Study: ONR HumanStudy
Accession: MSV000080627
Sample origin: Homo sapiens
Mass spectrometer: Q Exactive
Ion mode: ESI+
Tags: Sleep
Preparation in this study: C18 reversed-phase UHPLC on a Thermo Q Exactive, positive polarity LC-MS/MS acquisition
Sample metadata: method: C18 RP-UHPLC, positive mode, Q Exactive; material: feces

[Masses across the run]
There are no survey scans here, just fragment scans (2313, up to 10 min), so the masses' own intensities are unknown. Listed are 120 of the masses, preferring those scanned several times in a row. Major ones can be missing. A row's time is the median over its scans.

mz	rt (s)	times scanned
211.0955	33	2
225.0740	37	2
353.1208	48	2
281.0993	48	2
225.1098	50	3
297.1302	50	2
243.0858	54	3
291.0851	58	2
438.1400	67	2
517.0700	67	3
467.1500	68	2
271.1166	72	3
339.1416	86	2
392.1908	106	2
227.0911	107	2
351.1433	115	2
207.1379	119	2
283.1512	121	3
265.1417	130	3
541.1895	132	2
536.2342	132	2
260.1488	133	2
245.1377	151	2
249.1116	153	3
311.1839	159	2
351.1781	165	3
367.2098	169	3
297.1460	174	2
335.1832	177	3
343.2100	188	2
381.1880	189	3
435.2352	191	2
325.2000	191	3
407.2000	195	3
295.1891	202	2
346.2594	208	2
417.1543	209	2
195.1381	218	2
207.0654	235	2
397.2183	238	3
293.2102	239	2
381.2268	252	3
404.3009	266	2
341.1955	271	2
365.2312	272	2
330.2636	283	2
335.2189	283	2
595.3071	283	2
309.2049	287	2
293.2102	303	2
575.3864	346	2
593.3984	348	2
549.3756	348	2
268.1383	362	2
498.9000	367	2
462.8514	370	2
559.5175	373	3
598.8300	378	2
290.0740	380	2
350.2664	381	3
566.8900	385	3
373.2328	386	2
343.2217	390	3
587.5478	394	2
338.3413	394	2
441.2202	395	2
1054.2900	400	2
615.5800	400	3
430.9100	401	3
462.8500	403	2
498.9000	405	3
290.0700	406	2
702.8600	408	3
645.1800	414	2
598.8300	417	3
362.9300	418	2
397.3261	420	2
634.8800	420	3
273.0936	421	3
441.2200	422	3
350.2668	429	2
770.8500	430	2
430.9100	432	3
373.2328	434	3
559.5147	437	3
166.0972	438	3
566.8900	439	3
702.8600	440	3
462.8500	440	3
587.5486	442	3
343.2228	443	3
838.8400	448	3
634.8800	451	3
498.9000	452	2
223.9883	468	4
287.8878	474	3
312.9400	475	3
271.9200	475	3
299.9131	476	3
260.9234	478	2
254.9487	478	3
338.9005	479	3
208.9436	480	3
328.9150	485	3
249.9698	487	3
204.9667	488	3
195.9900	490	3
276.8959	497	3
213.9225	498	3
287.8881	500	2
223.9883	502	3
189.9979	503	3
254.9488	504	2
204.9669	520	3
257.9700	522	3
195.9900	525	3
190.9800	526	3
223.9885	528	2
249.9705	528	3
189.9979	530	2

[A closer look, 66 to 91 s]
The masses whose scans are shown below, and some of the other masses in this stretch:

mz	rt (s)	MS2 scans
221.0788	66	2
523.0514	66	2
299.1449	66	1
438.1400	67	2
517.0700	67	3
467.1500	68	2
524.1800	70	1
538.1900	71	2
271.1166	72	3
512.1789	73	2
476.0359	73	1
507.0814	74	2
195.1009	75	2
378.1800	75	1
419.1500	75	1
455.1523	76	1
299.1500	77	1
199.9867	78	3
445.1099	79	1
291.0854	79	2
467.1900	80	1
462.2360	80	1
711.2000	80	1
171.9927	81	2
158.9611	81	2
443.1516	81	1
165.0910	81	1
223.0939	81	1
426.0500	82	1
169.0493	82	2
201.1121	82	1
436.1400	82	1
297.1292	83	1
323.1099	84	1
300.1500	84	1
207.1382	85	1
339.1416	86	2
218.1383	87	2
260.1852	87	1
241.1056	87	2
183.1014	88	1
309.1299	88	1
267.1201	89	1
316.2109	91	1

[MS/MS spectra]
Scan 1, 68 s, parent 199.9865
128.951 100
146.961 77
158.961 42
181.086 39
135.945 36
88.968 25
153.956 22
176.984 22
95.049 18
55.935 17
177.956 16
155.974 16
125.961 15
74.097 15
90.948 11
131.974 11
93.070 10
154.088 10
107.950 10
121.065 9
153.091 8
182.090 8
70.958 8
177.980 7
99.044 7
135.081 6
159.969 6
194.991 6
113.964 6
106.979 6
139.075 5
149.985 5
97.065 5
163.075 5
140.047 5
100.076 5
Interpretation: Reads as iron adduct ion (FeC5H8N2O3+). Estimated probability 0.95.

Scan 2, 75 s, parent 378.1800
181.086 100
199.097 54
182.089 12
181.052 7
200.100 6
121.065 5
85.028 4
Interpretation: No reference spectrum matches. Formula: undetermined.

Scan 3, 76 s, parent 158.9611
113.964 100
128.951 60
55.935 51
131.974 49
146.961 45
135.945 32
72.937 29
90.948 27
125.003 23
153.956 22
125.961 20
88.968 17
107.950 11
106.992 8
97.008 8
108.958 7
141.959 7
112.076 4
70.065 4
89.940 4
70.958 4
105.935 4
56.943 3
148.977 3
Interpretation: Reads as inorganic or metal-containing ion. Estimated probability 0.80.

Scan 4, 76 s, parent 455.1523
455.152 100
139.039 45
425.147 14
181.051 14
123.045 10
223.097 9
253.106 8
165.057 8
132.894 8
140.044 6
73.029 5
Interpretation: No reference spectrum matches. Formula: undetermined. Fragments with one fitting formula: 123.045 C7H7O2+, 73.029 C3H5O2+.

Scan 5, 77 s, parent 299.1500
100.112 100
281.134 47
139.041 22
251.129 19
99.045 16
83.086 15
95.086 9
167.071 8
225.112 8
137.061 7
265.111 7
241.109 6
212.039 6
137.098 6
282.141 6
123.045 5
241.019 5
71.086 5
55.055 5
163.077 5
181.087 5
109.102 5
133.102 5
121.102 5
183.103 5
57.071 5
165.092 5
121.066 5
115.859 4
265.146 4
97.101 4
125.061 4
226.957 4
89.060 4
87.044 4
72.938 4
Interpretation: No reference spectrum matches. Formula: undetermined. Fragments with one fitting formula: 123.045 C7H7O2+, 100.112 C6H14N+, 99.045 C5H7O2+, 95.086 C7H11+, 83.086 C6H11+, 71.086 C5H11+, 55.055 C4H7+.

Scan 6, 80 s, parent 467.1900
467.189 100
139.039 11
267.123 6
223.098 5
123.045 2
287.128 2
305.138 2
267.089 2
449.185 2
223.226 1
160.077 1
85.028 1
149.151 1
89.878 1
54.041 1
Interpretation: Ion formula probably C21H32NaO10+. This scan alone may not settle the call. Estimated probability 0.71.
Fragment ions: 467.189 precursor; 267.123 C14H19O5+; 223.098 C12H15O4+; 139.039 C7H7O3+; 85.028 C4H5O2+

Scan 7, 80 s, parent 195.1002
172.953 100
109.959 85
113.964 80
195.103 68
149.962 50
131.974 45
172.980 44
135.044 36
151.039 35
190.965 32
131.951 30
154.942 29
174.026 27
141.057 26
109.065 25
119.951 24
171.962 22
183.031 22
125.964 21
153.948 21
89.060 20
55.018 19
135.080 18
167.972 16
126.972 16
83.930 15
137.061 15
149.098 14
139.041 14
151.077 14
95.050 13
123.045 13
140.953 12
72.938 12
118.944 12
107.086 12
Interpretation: Ion formula C11H15O3+; adduct and structure open. This scan alone may not settle the call. Much of the strong signal is not assigned to this ion.

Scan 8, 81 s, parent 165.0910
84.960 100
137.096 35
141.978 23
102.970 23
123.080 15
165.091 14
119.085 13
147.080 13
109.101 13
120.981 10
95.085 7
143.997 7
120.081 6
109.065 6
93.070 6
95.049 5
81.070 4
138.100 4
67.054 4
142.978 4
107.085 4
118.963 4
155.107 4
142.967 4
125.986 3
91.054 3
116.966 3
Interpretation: Ion formula C10H13O2+; adduct and structure open. Much of the strong signal is not assigned to this ion.

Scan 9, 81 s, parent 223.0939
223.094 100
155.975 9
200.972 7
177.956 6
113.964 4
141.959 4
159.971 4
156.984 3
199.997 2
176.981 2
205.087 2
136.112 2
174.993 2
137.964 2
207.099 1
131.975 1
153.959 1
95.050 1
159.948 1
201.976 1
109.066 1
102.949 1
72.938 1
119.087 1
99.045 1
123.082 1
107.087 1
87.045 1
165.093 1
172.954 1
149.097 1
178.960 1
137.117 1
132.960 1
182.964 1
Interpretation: Ion formula C10H16NaO4+; adduct and structure open. This ion alone may not settle the call.

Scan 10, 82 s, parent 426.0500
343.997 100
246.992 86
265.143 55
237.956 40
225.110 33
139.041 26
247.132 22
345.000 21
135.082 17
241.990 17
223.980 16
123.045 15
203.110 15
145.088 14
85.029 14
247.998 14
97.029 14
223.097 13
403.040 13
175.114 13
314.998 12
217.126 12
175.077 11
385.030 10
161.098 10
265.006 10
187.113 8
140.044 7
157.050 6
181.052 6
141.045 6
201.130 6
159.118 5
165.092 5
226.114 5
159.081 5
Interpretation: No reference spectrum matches. Formula: undetermined. Fragments with one fitting formula: 159.118 C12H15+, 123.045 C7H7O2+, 97.029 C5H5O2+, 85.029 C4H5O2+.

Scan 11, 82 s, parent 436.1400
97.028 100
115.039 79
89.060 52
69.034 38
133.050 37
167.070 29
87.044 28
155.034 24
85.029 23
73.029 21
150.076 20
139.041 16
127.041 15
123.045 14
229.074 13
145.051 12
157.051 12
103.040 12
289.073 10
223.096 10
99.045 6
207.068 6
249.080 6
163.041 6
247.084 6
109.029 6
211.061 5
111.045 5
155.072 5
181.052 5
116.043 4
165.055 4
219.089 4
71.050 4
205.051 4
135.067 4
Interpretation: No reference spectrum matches. Candidate ion formulas, none certain: C24H22NO7+ 0.23. Fragments with one fitting formula: 123.045 C7H7O2+, 115.039 C5H7O3+, 109.029 C6H5O2+, 103.040 C4H7O3+, 99.045 C5H7O2+, 89.060 C4H9O2+, 87.044 C4H7O2+, 85.029 C4H5O2+, 73.029 C3H5O2+. Commonly read as 89.060 (polyethylene glycol unit), though other structures fit.

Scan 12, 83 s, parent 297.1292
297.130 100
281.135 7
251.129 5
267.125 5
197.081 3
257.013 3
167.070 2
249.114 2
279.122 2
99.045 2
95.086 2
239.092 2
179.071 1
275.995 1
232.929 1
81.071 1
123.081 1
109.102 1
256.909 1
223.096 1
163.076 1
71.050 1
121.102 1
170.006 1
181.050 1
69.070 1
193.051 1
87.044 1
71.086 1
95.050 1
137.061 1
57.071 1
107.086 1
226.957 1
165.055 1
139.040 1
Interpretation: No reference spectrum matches. Formula: undetermined. Fragments with one fitting formula: 121.102 C9H13+, 109.102 C8H13+, 107.086 C8H11+, 95.086 C7H11+, 87.044 C4H7O2+, 81.071 C6H9+, 71.086 C5H11+, 69.070 C5H9+, 57.071 C4H9+.

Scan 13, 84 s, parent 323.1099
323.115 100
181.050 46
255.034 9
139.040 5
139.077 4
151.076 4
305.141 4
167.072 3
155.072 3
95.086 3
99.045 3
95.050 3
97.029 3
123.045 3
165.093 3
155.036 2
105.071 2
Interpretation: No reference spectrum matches. Formula: undetermined. Fragments with one fitting formula: 123.045 C7H7O2+, 99.045 C5H7O2+, 97.029 C5H5O2+, 95.086 C7H11+.

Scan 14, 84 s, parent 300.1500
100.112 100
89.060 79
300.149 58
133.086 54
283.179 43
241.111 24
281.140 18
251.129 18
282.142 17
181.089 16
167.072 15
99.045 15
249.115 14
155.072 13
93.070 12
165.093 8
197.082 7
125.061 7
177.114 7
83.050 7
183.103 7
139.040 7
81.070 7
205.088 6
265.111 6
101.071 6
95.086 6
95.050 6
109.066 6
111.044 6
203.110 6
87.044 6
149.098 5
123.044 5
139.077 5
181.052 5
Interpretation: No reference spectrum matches. Formula: undetermined. Fragments with one fitting formula: 125.061 C7H9O2+, 109.066 C7H9O+, 101.071 C4H9N2O+, 100.112 C6H14N+, 99.045 C5H7O2+, 95.086 C7H11+, 95.050 C6H7O+, 93.070 C7H9+, 89.060 C4H9O2+, 87.044 C4H7O2+, 83.050 C5H7O+, 81.070 C6H9+. Commonly read as 89.060 (polyethylene glycol unit), though other structures fit.

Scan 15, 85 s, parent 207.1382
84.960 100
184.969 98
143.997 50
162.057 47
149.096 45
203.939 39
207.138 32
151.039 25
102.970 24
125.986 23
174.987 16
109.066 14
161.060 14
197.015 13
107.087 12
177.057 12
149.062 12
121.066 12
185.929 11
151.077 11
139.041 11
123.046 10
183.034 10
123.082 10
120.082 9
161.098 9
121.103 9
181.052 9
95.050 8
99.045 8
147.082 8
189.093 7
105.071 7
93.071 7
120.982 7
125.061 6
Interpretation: Ion formula probably C13H19O2+. Much of the strong signal is not assigned to this ion.

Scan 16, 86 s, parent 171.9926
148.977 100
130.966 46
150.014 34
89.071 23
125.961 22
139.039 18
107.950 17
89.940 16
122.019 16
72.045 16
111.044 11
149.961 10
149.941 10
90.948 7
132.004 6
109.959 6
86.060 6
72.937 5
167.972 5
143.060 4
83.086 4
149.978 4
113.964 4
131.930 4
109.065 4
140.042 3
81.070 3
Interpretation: Reads as inorganic or metal-containing ion. This scan alone may not settle the call. Estimated probability 0.78.

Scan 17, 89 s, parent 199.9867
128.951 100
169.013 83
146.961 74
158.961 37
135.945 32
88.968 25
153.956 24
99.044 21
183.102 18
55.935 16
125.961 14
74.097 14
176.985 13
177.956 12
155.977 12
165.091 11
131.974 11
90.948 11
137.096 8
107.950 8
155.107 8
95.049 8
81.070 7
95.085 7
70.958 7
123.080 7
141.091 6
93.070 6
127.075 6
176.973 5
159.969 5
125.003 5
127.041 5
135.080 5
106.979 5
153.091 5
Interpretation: Reads as metal adduct ion. Estimated probability 0.62.

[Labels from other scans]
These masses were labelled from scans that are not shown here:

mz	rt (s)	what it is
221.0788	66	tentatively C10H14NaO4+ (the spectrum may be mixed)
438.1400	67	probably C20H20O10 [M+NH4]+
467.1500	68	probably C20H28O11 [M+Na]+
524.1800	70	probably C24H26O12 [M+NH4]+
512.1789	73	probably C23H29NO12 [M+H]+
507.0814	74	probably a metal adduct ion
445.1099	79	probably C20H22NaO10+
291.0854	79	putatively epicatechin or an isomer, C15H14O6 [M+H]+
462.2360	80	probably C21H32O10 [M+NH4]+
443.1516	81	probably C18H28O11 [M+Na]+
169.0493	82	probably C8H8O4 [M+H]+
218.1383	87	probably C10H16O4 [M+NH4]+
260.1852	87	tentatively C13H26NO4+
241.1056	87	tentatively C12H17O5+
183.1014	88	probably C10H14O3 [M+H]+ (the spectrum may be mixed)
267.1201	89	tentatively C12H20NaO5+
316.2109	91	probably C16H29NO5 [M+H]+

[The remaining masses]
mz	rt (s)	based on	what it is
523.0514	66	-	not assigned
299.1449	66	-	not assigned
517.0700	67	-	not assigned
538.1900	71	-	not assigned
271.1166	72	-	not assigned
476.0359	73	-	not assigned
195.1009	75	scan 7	probably C11H15O3+ (the spectrum may be mixed)
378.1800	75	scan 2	not assigned
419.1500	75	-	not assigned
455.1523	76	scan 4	not assigned
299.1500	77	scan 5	not assigned
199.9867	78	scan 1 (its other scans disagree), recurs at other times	probably an iron adduct ion (perhaps background, or a peak's tail)
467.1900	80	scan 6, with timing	probably [M+Na]+ of the molecule that gives 462.2360 (C21H32O10)
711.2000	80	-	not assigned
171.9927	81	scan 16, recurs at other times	probably an inorganic or metal-containing ion (perhaps background, or a peak's tail)
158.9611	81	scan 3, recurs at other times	probably an inorganic or metal-containing ion (perhaps background, or a peak's tail)
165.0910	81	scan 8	probably C10H13O2+ (the spectrum may be mixed)
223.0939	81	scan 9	probably C10H16NaO4+
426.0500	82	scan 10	not assigned
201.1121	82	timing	probably [M+H]+ of the molecule that gives 218.1383 (C10H16O4)
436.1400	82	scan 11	not assigned
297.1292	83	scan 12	not assigned
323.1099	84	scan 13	not assigned
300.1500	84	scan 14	not assigned
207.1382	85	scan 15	tentatively C13H19O2+ (the spectrum may be mixed)
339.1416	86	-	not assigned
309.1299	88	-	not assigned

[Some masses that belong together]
- At 80 s, 2 masses probably come from one molecule, C21H32O10: 462.2360 [M+NH4]+ and 467.1900 [M+Na]+.
- At 87 s, 2 masses probably come from one molecule, C10H16O4: 218.1383 [M+NH4]+ and 201.1121 [M+H]+.